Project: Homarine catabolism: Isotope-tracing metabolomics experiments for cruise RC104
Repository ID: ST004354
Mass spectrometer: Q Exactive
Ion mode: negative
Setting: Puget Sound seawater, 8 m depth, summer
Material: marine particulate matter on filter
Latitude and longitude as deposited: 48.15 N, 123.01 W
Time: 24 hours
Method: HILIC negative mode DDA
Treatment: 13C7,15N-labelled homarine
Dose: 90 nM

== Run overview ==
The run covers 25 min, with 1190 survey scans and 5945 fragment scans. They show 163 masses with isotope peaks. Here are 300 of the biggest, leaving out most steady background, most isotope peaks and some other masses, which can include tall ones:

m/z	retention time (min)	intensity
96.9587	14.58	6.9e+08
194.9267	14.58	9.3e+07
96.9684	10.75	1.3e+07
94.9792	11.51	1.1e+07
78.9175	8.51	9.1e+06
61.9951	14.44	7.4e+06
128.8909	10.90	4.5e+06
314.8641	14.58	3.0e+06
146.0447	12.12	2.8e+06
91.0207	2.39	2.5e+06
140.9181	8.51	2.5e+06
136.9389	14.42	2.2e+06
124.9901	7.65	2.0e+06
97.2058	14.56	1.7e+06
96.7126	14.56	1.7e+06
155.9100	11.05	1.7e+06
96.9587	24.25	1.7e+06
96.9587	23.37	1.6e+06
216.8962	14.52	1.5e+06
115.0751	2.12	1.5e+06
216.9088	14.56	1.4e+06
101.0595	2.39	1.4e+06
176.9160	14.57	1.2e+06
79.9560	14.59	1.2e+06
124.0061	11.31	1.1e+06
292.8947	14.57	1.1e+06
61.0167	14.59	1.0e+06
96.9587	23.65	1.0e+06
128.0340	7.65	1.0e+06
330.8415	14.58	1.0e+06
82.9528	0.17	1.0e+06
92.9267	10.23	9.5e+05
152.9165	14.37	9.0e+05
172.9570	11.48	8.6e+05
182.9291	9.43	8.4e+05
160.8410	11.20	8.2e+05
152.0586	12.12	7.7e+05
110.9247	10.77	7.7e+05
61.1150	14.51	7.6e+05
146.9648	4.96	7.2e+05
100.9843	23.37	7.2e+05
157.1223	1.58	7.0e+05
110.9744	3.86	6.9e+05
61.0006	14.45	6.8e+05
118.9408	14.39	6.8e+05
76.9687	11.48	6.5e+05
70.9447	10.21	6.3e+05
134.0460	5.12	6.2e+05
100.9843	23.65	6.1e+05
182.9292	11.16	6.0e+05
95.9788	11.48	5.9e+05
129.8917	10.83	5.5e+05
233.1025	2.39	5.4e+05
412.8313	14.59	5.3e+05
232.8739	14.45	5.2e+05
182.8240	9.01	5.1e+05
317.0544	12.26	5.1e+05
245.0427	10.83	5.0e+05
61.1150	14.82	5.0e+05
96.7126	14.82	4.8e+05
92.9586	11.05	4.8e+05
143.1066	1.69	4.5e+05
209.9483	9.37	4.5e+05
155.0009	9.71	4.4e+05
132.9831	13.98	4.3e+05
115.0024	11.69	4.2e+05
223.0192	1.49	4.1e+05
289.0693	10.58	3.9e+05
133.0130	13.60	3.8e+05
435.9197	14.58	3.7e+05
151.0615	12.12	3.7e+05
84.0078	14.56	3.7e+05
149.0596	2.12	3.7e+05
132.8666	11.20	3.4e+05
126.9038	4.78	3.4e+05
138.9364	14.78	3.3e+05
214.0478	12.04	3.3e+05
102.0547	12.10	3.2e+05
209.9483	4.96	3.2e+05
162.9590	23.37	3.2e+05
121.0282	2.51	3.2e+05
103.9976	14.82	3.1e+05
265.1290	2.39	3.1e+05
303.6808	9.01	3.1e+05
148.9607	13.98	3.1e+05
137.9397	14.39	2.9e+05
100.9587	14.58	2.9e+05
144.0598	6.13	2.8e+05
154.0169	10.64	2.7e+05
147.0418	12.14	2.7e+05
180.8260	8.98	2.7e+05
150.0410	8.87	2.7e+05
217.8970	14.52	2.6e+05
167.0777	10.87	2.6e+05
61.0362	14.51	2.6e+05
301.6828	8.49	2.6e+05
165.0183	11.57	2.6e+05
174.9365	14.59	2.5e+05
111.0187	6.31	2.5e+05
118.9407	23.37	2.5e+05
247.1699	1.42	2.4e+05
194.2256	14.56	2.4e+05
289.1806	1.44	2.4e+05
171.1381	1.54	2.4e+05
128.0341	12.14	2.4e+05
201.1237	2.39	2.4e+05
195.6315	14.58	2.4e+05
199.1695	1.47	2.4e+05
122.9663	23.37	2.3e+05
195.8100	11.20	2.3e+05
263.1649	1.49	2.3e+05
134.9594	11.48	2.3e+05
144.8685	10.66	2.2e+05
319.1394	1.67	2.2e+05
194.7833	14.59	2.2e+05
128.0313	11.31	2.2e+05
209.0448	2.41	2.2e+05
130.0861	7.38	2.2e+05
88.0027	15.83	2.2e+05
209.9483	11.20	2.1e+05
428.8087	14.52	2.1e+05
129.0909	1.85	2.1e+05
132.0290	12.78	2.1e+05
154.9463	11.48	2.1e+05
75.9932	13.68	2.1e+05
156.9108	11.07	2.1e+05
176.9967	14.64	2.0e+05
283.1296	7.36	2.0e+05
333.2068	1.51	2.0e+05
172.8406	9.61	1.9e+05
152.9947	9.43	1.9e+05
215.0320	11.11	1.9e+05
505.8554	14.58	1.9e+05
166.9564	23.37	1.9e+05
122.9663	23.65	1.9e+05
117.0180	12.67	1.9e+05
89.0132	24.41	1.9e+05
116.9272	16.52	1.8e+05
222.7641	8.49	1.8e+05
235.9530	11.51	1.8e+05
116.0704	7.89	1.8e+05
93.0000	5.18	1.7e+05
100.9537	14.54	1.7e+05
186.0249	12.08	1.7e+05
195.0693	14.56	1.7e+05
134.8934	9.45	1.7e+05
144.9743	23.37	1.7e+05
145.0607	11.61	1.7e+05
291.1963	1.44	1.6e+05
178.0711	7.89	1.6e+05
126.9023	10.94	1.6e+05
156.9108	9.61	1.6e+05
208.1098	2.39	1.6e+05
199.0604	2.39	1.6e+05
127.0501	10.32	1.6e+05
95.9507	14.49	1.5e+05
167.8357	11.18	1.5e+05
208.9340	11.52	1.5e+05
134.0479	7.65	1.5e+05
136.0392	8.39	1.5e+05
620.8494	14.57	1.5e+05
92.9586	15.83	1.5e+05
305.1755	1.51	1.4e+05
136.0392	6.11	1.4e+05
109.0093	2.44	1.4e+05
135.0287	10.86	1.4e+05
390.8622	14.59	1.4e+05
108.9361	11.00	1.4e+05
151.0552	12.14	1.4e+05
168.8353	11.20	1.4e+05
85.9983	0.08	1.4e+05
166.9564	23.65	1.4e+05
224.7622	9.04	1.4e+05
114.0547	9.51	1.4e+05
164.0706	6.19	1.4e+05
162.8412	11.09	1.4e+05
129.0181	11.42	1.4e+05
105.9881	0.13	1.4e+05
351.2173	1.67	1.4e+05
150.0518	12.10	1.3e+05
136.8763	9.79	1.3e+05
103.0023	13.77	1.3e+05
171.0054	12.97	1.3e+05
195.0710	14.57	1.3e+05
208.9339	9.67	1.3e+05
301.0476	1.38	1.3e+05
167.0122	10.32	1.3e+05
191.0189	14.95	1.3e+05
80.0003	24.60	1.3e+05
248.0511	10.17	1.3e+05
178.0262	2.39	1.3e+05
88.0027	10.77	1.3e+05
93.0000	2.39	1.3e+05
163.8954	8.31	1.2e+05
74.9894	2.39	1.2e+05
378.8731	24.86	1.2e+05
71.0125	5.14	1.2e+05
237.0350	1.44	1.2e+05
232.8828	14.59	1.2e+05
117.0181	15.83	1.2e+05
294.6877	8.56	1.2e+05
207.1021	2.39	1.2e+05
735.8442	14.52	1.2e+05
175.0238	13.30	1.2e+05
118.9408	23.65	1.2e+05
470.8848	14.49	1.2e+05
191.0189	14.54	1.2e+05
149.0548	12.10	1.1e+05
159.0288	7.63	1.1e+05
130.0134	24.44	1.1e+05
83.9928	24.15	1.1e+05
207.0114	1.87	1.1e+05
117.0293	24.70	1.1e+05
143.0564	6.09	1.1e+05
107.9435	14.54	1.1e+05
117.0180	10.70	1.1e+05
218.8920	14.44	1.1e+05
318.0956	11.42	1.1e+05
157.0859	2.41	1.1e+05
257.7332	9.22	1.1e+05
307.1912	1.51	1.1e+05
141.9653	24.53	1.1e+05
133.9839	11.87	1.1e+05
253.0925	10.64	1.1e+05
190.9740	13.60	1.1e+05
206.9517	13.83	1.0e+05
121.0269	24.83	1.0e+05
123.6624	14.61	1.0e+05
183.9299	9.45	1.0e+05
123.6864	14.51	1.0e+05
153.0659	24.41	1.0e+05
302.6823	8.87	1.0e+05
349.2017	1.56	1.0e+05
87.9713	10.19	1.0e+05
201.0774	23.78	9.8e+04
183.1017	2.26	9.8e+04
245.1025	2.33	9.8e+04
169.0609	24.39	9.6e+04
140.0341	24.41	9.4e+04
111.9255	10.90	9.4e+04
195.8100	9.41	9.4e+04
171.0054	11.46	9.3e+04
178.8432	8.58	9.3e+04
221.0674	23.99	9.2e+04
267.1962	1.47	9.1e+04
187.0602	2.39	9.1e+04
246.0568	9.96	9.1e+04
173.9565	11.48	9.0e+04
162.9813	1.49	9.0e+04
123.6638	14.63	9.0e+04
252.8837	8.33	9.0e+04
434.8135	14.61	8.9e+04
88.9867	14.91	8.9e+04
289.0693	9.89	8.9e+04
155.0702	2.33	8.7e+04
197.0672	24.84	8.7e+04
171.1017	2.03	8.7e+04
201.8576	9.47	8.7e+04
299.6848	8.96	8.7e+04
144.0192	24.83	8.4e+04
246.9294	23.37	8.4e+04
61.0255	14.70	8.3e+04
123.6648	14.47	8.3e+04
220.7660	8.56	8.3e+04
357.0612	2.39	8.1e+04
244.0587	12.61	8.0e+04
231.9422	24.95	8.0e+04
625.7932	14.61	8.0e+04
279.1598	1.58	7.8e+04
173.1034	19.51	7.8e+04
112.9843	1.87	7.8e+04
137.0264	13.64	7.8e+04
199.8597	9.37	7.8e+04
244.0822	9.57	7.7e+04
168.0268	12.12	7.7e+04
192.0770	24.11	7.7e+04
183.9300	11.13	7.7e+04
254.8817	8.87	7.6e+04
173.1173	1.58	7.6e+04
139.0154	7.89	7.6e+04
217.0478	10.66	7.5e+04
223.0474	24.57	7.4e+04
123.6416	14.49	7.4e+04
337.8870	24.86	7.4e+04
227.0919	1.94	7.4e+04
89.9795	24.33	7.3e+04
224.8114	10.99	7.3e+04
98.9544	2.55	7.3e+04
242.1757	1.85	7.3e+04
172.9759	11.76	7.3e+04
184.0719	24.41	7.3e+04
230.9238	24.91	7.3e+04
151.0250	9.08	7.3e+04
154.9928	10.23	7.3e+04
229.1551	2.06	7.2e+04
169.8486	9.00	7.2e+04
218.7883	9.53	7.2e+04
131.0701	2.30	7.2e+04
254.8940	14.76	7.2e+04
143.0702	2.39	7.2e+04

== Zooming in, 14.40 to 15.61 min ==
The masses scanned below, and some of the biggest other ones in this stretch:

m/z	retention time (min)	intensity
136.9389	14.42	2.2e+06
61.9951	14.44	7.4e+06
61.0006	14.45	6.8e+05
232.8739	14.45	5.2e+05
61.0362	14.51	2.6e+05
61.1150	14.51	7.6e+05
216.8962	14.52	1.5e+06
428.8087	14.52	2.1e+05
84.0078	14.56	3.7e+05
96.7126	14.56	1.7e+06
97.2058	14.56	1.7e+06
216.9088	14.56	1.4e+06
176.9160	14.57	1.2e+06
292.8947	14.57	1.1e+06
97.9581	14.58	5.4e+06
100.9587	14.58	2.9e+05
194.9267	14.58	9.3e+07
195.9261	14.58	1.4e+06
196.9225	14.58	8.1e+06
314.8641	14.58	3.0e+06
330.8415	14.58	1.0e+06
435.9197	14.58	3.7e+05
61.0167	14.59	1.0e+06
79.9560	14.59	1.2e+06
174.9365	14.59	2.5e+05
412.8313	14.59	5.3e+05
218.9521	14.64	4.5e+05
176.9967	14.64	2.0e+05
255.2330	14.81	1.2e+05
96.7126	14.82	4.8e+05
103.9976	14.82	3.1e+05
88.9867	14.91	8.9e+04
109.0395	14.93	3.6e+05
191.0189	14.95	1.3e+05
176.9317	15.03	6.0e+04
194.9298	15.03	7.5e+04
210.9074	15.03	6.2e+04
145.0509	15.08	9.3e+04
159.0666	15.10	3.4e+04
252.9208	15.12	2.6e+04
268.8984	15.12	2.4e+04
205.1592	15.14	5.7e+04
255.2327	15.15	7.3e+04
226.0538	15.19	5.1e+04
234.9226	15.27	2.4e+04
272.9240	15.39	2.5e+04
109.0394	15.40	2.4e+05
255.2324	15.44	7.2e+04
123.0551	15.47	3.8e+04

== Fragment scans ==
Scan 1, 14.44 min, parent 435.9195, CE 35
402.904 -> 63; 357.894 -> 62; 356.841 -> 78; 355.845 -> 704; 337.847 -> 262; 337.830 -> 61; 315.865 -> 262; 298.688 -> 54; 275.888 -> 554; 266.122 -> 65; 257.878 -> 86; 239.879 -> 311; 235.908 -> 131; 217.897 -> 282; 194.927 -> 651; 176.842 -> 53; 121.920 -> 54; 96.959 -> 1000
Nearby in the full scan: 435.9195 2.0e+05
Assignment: Reads as inorganic or metal-containing ion. Estimated probability 0.80.

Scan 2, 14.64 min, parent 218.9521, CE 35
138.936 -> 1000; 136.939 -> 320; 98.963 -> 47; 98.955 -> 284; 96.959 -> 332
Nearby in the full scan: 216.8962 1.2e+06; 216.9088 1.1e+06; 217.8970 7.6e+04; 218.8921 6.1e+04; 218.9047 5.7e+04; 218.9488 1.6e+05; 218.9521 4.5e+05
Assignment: Reads as inorganic or metal-containing ion. Estimated probability 0.65.

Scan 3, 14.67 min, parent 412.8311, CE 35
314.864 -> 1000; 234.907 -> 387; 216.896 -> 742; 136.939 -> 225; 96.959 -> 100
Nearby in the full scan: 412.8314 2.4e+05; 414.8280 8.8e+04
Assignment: Reads as inorganic or metal-containing ion. Estimated probability 0.80.

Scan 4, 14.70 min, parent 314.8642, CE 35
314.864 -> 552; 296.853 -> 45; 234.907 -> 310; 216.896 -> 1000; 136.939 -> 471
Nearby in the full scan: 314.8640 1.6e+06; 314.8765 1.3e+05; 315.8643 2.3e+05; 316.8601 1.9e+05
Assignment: Reads as inorganic or metal-containing ion. Estimated probability 0.80.

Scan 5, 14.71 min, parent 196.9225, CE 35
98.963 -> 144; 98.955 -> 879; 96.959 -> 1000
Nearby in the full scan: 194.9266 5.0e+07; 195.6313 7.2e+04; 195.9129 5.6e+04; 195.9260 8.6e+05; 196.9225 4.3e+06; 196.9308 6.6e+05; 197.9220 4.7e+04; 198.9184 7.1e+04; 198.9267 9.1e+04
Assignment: Reads as inorganic or metal-containing ion. Estimated probability 0.80.

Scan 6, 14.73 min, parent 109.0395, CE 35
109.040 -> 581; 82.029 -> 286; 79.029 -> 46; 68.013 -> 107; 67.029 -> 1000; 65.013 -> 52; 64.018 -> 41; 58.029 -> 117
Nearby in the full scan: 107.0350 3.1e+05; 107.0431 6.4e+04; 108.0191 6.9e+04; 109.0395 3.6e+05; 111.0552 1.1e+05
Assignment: Losses from the precursor: HCN to 82.029, C2H2O to 67.029.

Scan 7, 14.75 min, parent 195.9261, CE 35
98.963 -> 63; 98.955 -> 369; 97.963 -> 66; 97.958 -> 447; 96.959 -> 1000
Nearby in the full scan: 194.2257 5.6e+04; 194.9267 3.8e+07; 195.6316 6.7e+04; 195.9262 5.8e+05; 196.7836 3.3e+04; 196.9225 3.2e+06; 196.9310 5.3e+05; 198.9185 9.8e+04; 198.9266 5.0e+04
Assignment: Reads as inorganic or metal-containing ion. Estimated probability 0.80.

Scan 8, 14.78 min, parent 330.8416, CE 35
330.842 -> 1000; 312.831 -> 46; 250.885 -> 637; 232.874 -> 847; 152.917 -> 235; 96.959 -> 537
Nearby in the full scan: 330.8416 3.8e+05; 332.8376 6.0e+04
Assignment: Reads as inorganic or metal-containing ion. Estimated probability 0.80.

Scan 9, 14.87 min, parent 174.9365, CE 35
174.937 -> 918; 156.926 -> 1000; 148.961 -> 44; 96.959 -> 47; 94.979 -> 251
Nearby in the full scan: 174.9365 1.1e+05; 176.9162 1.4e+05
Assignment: Reads as inorganic or metal-containing ion. Estimated probability 0.80.

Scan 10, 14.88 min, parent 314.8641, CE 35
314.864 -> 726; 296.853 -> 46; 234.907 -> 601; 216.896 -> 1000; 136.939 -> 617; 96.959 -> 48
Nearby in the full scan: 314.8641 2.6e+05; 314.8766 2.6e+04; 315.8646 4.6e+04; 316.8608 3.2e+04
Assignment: Reads as inorganic or metal-containing ion. Estimated probability 0.80.

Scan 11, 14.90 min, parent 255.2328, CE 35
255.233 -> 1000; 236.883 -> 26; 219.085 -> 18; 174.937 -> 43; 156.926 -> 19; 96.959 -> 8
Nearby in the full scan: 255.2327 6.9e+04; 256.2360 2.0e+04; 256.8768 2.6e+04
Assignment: Ion formula probably C16H31O2-.

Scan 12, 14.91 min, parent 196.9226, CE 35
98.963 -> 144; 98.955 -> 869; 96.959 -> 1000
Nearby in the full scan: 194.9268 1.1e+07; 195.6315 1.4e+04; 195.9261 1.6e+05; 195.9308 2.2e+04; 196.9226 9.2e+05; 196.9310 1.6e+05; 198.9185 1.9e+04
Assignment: Reads as inorganic or metal-containing ion. Estimated probability 0.80.

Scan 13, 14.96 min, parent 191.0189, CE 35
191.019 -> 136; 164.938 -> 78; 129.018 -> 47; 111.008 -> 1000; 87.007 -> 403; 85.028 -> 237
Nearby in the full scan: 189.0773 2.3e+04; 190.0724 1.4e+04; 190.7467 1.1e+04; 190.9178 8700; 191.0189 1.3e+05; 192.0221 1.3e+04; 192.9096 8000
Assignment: Ion formula probably C6H7O7-. The call may need more than this one scan.

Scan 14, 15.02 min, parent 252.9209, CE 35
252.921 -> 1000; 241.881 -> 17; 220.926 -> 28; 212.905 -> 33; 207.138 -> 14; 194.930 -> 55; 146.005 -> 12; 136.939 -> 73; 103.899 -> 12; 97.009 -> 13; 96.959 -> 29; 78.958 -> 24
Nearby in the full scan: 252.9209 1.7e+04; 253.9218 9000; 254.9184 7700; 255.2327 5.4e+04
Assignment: Reads as inorganic or metal-containing ion. Estimated probability 0.80.

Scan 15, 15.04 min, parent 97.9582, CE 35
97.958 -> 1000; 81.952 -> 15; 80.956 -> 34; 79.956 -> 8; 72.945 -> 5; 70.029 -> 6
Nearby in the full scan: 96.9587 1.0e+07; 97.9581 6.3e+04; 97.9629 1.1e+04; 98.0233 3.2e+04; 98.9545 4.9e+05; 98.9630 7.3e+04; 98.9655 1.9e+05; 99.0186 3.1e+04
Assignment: Reads as inorganic or metal-containing ion. Estimated probability 0.65.

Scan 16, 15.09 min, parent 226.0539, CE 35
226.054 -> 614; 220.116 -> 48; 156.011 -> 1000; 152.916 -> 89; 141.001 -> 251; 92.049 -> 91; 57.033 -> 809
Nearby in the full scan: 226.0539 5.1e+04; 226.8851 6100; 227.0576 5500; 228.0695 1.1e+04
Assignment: Ion formula probably C10H12NO3S-. The call may need more than this one scan.

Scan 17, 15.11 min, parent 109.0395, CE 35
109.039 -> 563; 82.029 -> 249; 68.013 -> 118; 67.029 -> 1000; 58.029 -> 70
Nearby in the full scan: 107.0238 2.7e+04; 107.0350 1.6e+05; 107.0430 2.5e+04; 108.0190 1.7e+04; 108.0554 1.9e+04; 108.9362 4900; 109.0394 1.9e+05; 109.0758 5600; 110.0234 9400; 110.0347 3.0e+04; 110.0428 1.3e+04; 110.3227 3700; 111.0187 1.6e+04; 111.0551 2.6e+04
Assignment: Losses from the precursor: HCN to 82.029, C2H2O to 67.029.

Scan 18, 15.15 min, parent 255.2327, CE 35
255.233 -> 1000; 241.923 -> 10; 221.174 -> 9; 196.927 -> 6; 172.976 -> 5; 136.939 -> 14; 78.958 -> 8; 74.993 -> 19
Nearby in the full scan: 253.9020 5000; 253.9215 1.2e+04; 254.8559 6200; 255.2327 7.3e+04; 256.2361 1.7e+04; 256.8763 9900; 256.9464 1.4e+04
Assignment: Ion formula probably C16H31O2-.

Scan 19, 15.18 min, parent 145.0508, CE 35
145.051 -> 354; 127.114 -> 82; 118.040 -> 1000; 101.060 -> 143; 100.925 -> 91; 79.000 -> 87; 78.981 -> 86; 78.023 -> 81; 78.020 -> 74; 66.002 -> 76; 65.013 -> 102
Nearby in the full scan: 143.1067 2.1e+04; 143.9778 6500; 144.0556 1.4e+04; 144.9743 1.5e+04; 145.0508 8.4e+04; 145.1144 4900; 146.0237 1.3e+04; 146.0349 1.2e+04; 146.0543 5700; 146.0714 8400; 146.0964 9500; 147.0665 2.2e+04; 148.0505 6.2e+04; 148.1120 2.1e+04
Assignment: Losses from the precursor: HCN to 118.040.

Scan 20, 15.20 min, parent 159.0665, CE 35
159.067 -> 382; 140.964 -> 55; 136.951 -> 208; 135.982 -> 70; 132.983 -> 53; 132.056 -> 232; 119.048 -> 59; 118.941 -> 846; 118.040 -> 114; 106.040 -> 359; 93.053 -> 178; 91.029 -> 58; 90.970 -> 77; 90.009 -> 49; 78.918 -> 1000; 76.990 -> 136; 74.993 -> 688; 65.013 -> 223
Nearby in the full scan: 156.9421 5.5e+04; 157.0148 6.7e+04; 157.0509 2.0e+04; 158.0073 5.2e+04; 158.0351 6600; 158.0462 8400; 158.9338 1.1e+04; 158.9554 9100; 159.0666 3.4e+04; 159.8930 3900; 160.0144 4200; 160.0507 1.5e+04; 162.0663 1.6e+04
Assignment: Ion formula probably C8H7N4-. The call may need more than this one scan. Some main peaks are unassigned, so the spectrum may be mixed.

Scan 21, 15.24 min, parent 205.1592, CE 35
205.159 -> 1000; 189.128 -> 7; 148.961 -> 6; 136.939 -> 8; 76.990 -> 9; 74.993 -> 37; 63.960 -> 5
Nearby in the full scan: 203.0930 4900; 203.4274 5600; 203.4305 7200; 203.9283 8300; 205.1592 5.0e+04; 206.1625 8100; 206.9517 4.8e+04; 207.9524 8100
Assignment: Ion formula probably C14H21O-.

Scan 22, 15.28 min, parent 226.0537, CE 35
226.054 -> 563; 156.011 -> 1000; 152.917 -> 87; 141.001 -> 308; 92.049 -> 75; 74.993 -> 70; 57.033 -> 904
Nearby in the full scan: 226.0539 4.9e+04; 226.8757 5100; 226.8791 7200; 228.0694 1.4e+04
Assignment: Ion formula probably C10H12NO3S-. The call may need more than this one scan.

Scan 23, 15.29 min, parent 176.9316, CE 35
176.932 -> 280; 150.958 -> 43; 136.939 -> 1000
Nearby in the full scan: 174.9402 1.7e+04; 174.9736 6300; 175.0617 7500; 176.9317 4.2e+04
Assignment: Reads as inorganic or metal-containing ion. Estimated probability 0.80.

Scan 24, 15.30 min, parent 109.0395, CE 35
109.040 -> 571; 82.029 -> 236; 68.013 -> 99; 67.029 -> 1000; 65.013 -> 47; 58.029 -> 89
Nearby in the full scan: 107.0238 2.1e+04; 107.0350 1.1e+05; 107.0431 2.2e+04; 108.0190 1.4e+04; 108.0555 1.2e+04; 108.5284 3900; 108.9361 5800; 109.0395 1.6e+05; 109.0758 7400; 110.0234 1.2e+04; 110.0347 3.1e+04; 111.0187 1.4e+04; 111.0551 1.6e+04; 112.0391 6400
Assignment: Losses from the precursor: HCN to 82.029, C2H2O to 67.029.

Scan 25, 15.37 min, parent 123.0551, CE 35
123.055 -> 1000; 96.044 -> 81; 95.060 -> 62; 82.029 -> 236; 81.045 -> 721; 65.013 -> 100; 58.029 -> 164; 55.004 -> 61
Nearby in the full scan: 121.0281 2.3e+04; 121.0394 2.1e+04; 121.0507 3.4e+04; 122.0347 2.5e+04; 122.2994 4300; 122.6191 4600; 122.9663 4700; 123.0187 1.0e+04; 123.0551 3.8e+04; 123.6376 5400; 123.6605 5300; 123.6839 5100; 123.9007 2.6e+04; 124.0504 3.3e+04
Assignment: Losses from the precursor: HCN to 96.044, C2H2O to 81.045.

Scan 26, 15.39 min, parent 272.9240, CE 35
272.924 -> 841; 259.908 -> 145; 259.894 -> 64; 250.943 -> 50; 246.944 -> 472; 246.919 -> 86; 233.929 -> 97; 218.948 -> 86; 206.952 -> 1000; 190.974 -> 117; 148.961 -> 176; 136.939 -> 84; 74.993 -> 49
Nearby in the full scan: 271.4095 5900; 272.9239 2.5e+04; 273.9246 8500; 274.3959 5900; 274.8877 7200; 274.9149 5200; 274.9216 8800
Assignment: Reads as inorganic or metal-containing ion. Estimated probability 0.80.

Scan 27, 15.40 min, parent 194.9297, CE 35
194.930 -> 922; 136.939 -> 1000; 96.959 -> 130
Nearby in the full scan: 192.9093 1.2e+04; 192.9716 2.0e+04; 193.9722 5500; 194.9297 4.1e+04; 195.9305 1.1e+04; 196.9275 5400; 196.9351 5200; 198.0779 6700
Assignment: Reads as inorganic or metal-containing ion. Estimated probability 0.80.

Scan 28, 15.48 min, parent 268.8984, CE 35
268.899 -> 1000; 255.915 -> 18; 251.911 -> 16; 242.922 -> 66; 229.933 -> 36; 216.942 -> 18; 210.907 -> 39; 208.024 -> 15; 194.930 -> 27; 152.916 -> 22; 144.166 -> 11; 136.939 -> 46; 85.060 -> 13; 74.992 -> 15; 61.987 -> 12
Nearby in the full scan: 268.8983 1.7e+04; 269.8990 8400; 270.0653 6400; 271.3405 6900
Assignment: Reads as inorganic or metal-containing ion. Estimated probability 0.80.

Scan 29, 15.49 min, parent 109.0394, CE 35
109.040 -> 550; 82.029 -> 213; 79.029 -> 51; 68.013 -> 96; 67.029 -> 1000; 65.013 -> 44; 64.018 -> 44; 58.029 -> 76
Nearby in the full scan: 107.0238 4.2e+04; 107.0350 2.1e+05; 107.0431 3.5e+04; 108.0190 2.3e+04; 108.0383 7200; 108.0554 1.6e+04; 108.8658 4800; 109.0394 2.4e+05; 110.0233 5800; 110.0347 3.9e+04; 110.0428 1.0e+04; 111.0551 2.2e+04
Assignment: Losses from the precursor: HCN to 82.029, C2H2O to 67.029.

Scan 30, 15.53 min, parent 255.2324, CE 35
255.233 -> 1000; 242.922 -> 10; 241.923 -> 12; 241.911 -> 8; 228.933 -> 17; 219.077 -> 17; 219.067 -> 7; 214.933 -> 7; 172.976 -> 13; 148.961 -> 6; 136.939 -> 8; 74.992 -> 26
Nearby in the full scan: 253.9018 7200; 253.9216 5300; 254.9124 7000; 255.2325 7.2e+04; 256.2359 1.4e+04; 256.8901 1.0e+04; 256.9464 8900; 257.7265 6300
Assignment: Ion formula C16H31O2-; adduct and structure open.

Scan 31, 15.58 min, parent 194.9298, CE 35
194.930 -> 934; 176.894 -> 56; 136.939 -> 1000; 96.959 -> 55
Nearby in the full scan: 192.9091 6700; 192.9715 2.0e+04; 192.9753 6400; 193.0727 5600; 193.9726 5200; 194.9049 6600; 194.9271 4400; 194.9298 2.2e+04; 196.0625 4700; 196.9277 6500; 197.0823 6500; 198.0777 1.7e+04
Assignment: Reads as inorganic or metal-containing ion. Estimated probability 0.80.

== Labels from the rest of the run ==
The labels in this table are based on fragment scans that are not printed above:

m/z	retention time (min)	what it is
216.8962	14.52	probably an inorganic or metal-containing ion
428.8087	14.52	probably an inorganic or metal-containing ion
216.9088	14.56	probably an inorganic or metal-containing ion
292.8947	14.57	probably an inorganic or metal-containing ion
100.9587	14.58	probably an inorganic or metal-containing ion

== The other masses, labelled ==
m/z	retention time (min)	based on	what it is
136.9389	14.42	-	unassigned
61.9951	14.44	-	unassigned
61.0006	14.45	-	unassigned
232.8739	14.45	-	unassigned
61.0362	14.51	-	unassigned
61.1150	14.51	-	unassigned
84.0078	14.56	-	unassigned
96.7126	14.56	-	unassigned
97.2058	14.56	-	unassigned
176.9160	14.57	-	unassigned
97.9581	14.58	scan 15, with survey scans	probably an isotope peak of 96.9587
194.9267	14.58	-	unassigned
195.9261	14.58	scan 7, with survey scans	probably an isotope peak of 194.9267
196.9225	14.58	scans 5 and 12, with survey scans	probably an isotope peak of 194.9267
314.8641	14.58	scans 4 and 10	probably an inorganic or metal-containing ion
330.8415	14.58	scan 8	probably an inorganic or metal-containing ion
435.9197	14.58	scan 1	probably an inorganic or metal-containing ion
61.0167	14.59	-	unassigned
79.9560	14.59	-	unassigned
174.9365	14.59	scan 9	probably an inorganic or metal-containing ion
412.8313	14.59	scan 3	probably an inorganic or metal-containing ion
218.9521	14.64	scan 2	probably an inorganic or metal-containing ion
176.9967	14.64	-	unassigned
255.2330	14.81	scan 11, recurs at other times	tentatively C16H31O2- (perhaps background, or a peak's tail)
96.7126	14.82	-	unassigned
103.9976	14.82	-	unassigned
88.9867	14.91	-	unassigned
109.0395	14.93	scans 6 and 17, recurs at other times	unassigned (perhaps background, or a peak's tail)
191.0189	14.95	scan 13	tentatively C6H7O7-
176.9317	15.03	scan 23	probably an inorganic or metal-containing ion
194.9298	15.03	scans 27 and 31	probably an inorganic or metal-containing ion
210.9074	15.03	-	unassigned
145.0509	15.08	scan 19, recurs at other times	unassigned (perhaps background, or a peak's tail)
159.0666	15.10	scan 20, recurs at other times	tentatively C8H7N4- (the spectrum may be mixed) (perhaps background, or a peak's tail)
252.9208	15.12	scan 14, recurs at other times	probably an inorganic or metal-containing ion (perhaps background, or a peak's tail)
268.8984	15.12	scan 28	probably an inorganic or metal-containing ion
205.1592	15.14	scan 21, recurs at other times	tentatively C14H21O- (perhaps background, or a peak's tail)
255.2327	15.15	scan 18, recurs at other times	tentatively C16H31O2- (perhaps background, or a peak's tail)
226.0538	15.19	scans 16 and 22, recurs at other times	tentatively C10H12NO3S- (perhaps background, or a peak's tail)
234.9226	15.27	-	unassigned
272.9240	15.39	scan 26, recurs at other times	probably an inorganic or metal-containing ion (perhaps background, or a peak's tail)
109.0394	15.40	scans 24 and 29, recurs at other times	unassigned (perhaps background, or a peak's tail)
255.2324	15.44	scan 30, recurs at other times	probably C16H31O2- (perhaps background, or a peak's tail)
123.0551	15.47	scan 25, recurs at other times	unassigned (perhaps background, or a peak's tail)